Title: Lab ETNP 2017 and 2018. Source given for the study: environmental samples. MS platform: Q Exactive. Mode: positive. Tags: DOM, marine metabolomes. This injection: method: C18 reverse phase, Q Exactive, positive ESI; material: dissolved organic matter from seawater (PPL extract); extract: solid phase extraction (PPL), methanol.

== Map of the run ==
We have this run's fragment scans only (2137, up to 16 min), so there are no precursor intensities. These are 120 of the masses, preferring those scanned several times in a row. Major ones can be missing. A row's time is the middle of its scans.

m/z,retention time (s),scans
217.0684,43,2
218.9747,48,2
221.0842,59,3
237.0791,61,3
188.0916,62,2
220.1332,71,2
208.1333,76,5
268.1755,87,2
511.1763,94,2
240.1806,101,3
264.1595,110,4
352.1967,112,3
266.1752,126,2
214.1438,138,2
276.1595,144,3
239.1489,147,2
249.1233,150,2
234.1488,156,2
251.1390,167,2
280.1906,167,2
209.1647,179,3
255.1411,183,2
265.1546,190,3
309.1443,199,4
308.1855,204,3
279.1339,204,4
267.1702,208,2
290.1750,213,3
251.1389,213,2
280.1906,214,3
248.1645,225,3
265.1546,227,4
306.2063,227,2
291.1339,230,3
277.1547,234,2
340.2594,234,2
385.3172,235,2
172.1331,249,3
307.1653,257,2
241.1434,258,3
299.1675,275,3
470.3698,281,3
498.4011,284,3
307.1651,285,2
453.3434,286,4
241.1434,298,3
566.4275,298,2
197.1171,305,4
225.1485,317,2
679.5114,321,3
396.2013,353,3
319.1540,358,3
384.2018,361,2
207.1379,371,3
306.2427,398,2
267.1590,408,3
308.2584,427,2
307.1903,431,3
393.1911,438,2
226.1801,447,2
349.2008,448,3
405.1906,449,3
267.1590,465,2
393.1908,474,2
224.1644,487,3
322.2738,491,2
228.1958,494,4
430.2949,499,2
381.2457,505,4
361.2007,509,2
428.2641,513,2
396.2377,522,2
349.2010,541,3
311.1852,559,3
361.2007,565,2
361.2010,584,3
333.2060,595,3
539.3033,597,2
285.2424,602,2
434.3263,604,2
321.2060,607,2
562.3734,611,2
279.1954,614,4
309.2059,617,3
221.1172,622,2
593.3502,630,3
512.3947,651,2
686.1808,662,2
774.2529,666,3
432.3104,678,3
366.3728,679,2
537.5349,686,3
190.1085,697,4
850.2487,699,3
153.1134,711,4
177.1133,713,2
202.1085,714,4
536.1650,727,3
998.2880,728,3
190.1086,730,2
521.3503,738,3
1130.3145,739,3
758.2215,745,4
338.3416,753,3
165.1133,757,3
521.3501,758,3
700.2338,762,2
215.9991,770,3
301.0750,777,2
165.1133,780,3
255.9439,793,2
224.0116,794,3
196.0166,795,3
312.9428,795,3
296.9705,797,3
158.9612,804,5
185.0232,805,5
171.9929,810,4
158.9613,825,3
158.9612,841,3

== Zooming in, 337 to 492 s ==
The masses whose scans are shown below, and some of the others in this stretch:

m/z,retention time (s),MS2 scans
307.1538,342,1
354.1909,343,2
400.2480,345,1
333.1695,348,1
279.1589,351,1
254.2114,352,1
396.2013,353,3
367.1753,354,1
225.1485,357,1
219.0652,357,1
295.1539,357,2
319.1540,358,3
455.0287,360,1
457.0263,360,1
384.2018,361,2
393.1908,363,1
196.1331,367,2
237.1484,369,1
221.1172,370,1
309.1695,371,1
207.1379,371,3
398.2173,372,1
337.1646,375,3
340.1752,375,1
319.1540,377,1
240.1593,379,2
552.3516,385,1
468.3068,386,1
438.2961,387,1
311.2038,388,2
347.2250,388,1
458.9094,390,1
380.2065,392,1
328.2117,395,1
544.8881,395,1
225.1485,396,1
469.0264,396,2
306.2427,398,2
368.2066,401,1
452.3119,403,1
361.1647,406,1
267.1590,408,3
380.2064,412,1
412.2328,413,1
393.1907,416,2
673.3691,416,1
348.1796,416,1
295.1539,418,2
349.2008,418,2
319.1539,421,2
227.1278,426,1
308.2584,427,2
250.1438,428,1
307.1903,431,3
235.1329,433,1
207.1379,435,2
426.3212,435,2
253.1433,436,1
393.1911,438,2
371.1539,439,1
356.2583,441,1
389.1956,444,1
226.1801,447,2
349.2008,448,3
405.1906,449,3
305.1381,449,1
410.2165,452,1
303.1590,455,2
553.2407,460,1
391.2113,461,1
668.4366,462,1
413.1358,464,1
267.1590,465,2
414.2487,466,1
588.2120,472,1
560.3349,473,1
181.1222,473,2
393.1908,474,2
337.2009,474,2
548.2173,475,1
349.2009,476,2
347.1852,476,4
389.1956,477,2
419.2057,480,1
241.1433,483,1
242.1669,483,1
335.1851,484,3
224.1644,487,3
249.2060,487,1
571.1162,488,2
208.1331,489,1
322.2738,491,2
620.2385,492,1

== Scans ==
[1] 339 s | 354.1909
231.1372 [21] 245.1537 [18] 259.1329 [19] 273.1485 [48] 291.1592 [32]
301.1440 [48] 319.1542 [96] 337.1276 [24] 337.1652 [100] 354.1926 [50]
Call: Ion formula C18H28NO6+; adduct and structure open.

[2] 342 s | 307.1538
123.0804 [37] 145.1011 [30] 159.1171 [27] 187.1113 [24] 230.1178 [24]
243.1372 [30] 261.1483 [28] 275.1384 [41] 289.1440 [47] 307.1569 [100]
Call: Mass differences fit H2O to 289.1440, CH2O2 to 261.1483, CH2O2 + H2O to 243.1372, C6H10O5 to 145.1011. Small ions: 159.1171 C12H15+, 145.1011 C11H13+, 123.0804 C8H11O+. No formula scored well. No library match.

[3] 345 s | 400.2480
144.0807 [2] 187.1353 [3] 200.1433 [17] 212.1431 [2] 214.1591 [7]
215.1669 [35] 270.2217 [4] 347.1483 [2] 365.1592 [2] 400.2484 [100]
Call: Tentative composition C24H34NO4+.

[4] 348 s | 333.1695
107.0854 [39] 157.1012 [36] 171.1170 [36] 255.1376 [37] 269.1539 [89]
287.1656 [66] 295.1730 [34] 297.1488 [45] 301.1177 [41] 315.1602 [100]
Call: Mass differences fit H2O to 315.1602, 2 H2O to 297.1488, CH2O2 + H2O to 269.1539, C6H10O5 to 171.1170. Small ions: 171.1170 C13H15+, 157.1012 C12H13+, 107.0854 C8H11+. No formula scored well. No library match.

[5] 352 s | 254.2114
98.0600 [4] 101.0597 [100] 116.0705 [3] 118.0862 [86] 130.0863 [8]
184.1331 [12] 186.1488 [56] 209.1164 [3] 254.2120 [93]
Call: Ion formula C15H28NO2+; adduct and structure open.

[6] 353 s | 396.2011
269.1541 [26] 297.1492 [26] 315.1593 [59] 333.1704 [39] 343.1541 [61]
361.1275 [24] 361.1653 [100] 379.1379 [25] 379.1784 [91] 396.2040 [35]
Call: Ion C20H30NO7+, likely [M+NH4]+ of C20H26O7; structure open.

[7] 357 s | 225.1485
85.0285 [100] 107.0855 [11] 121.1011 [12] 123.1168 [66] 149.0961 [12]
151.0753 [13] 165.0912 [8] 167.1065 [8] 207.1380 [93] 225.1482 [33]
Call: Ion formula C13H21O3+; adduct and structure open.

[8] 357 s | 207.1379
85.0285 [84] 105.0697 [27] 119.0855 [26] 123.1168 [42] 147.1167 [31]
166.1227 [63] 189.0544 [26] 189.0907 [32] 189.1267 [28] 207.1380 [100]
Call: Ion formula C13H19O2+; adduct and structure open.

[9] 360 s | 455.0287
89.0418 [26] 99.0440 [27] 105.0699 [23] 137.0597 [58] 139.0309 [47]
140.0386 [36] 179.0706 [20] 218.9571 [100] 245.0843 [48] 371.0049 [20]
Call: Small ions: 137.0597 C8H9O2+, 105.0699 C8H9+, 99.0440 C5H7O2+. No formula scored well. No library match.

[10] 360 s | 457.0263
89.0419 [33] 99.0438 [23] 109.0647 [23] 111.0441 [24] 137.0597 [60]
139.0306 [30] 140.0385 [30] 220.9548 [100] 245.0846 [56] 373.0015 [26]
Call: Small ions: 137.0597 C8H9O2+, 111.0441 C6H7O2+, 109.0647 C7H9O+, 99.0438 C5H7O2+. No formula scored well. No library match.

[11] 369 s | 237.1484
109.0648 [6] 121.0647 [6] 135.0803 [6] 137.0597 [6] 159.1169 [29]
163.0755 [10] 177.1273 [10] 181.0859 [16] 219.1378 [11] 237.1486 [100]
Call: Ion C14H21O3+, likely [M+H]+ of C14H20O3; structure open.

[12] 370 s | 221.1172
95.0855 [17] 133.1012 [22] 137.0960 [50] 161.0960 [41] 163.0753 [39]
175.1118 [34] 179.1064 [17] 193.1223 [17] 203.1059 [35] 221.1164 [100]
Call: Ion formula C13H17O3+; adduct and structure open.

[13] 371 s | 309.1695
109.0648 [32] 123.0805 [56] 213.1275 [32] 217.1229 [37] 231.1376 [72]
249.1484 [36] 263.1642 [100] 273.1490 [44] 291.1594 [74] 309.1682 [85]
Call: Ion formula C17H25O5+; adduct and structure open.

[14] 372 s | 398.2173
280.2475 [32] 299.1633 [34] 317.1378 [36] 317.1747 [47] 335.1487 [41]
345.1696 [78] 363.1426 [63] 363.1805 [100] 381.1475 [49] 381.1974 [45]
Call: Ion formula C20H32NO7+; adduct and structure open.

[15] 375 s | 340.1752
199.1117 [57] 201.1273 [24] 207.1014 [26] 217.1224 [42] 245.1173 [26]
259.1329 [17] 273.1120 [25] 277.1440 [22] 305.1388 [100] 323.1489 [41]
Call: Ion formula C17H26NO6+; adduct and structure open.

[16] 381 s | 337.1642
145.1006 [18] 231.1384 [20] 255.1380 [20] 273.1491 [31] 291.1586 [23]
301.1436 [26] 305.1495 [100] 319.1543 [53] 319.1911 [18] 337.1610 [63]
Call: Mass differences fit H2O to 319.1543, 2 H2O to 301.1436, CH2O2 to 291.1586, CH2O2 + H2O to 273.1491. No formula scored well. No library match.

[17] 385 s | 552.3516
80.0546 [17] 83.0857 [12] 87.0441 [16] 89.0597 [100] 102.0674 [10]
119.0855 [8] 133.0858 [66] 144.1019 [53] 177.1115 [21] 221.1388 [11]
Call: Small ions: 144.1019 C7H14NO2+, 133.0858 C6H13O3+, 89.0597 C4H9O2+, 87.0441 C4H7O2+, 83.0857 C6H11+. Candidate ion formulas, none certain: C30H50NO8+, score 0.09. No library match.

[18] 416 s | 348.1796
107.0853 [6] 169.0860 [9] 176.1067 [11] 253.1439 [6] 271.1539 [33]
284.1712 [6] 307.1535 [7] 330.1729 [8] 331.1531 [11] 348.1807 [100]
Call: Mass differences fit NH3 to 331.1531. Small ions: 169.0860 C9H13O3+, 107.0853 C8H11+. Candidate ion formulas, none certain: C19H26NO5+, score 0.74. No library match.

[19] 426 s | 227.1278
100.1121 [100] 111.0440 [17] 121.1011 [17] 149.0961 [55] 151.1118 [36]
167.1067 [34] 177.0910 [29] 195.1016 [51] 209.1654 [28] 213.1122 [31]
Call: Mass differences fit CH4O to 195.1016, C2H4O2 to 167.1067. Ion C12H19O4+, likely [M+H]+ of C12H18O4; structure open.

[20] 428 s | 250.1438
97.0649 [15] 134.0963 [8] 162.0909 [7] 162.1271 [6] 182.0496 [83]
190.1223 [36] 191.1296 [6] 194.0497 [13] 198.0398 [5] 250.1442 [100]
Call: Mass differences fit C2H4O2 to 190.1223. Ion formula C14H20NO3+; adduct and structure open.

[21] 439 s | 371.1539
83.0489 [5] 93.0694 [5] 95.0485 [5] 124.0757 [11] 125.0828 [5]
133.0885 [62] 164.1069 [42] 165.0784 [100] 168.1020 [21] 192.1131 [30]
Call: Tentative composition C19H23N4O2S+.

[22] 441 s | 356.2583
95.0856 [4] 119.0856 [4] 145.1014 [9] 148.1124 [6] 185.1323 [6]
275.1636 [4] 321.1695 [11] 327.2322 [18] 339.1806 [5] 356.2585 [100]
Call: Ion C23H34NO2+, likely [M+H]+ of C23H33NO2; structure open.

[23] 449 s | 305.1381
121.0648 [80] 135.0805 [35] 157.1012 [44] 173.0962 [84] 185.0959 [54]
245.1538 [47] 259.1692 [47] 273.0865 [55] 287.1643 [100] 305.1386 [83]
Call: Mass differences fit C5H8O4 to 173.0962. Ion formula C17H21O5+; adduct and structure open.

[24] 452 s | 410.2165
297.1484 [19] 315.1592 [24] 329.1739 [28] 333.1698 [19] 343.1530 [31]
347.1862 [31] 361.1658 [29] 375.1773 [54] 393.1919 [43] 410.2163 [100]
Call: Ion formula C21H32NO7+; adduct and structure open.

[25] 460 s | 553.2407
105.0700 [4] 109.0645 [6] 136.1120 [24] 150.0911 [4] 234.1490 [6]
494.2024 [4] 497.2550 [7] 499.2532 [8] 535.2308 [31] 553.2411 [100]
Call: Mass differences fit H2O to 535.2308. Small ions: 150.0911 C9H12NO+, 136.1120 C9H14N+, 109.0645 C7H9O+, 105.0700 C8H9+. No formula scored well. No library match.

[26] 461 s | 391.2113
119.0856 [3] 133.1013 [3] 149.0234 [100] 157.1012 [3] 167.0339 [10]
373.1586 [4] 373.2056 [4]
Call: Ion C22H31O6+, likely [M+H]+ of C22H30O6; structure open. This scan alone may not settle the call.

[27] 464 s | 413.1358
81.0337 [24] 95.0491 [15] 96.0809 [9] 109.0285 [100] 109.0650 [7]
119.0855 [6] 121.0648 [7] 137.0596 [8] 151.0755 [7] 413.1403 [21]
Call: Small ions: 137.0596 C8H9O2+, 109.0285 C6H5O2+, 96.0809 C6H10N+, 95.0491 C6H7O+, 81.0337 C5H5O+. No formula scored well. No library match.

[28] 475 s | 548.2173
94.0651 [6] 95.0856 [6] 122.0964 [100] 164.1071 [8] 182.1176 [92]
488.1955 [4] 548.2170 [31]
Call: Small ions: 164.1071 C10H14NO+, 122.0964 C8H12N+, 95.0856 C7H11+, 94.0651 C6H8N+. Candidate ion formulas, none certain: C24H40NO9P2+, score 0.52; C33H30N3O5+, score 0.26; C20H38NO16+, score 0.15. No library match.

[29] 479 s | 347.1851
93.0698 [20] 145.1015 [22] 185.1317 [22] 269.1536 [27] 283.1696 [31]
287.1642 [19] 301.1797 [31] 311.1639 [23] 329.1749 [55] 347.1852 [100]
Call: Ion formula C20H27O5+; adduct and structure open.

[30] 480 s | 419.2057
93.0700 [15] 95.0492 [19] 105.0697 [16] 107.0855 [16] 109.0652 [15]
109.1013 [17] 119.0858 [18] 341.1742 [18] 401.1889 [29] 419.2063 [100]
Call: Tentative composition C23H31O7+.

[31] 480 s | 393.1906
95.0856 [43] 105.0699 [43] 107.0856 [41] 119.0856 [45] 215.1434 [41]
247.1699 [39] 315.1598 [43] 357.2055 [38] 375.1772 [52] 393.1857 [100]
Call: Ion C21H29O7+, likely [M+H]+ of C21H28O7; structure open.
Possible structures for C21H28O7 [M+H]+ (probability): 4% Picrasin G, COC1=C(C)C2(O)CC(=O)OC3CC4C(C)CC(O)C(=O)C4(C)C(C1=O)C32C; 4% Nothospondin, COC1=C(C)C2CC(=O)OC3CC4C(C)C(O)C(O)C(=O)C4(C)C(C1=O)C32C; 3% COC1OCC23C(CCC(C)(C)C12)OC(=O)C12CC(CC(O)C13)C1(CO1)C2=O; 3% COC1=C(C)C2CC(=O)OC3C(O)C4C(C)CC(O)C(=O)C4(C)C(C1=O)C23C; 86% other

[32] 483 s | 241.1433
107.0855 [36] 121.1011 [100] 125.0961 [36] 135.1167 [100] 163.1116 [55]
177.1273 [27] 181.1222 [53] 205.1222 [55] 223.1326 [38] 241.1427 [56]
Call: Ion C13H21O4+, likely [M+H]+ of C13H20O4; structure open.

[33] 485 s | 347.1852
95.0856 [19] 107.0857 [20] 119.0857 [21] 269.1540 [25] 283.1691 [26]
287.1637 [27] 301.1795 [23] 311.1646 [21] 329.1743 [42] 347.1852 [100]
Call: Ion formula C20H27O5+; adduct and structure open.

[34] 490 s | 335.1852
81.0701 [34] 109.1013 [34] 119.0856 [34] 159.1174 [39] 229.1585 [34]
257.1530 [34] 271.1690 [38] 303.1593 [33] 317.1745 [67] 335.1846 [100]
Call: Ion formula C19H27O5+; adduct and structure open.

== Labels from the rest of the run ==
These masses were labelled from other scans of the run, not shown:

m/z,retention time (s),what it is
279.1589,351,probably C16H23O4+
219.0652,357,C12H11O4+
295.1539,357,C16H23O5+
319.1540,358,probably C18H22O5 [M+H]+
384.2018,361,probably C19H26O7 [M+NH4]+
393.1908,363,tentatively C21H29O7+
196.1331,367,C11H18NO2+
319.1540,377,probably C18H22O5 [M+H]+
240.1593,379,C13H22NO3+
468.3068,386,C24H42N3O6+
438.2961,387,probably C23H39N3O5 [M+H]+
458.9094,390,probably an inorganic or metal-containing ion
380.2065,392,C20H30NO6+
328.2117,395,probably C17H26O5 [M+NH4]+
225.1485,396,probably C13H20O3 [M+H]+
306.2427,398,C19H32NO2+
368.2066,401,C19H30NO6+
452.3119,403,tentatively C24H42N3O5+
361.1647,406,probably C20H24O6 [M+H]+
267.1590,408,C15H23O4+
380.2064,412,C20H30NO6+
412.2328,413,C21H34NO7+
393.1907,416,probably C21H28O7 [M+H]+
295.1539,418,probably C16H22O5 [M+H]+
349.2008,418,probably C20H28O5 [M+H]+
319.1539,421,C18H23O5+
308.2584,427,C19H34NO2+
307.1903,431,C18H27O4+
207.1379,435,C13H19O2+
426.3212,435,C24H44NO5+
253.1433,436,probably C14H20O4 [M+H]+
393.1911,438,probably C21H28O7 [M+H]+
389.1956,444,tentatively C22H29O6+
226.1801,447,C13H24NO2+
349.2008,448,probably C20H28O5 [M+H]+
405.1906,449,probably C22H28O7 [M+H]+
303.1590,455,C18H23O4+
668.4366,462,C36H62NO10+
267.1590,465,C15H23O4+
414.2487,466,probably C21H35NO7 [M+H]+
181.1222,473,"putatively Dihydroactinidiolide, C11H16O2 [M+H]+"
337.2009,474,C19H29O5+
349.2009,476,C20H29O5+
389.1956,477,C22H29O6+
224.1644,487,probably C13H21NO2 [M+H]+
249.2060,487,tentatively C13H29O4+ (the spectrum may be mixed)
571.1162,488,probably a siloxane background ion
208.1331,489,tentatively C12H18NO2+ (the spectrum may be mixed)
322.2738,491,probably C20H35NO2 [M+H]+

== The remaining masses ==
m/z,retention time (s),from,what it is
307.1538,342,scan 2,no label
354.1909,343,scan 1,C18H28NO6+
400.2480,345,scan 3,tentatively C24H34NO4+
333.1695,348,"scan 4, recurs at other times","no label (perhaps background, or a peak's tail)"
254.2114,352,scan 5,C15H28NO2+
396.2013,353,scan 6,probably C20H26O7 [M+NH4]+
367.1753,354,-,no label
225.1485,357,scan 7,C13H21O3+
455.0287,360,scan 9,no label
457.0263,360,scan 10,no label
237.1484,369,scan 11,probably C14H20O3 [M+H]+
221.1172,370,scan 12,C13H17O3+
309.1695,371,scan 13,C17H25O5+
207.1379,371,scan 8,C13H19O2+
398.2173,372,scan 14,C20H32NO7+
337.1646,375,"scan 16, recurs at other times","no label (perhaps background, or a peak's tail)"
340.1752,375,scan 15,C17H26NO6+
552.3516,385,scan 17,no label
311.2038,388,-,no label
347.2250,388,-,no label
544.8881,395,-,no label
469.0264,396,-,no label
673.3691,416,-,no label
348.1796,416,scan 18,no label
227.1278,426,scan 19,probably C12H18O4 [M+H]+
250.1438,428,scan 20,probably C14H20NO3+
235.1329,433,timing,probably [M+H-H2O]+ of the molecule that gives 253.1433 (C14H20O4)
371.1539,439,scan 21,tentatively C19H23N4O2S+
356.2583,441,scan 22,probably C23H33NO2 [M+H]+
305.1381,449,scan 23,C17H21O5+
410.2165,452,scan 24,C21H32NO7+
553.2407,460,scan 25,no label
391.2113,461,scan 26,probably C22H30O6 [M+H]+
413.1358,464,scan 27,no label
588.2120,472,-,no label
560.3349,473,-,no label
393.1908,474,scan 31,probably C21H28O7 [M+H]+
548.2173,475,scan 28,no label
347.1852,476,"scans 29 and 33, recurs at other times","C20H27O5+ (perhaps background, or a peak's tail)"
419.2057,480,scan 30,tentatively C23H31O7+
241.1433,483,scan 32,probably C13H20O4 [M+H]+
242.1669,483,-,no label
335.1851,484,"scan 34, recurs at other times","C19H27O5+ (perhaps background, or a peak's tail)"
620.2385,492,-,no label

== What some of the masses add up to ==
- At 436 s, 2 masses probably come from one molecule, C14H20O4: 253.1433 [M+H]+ and 235.1329 [M+H-H2O]+.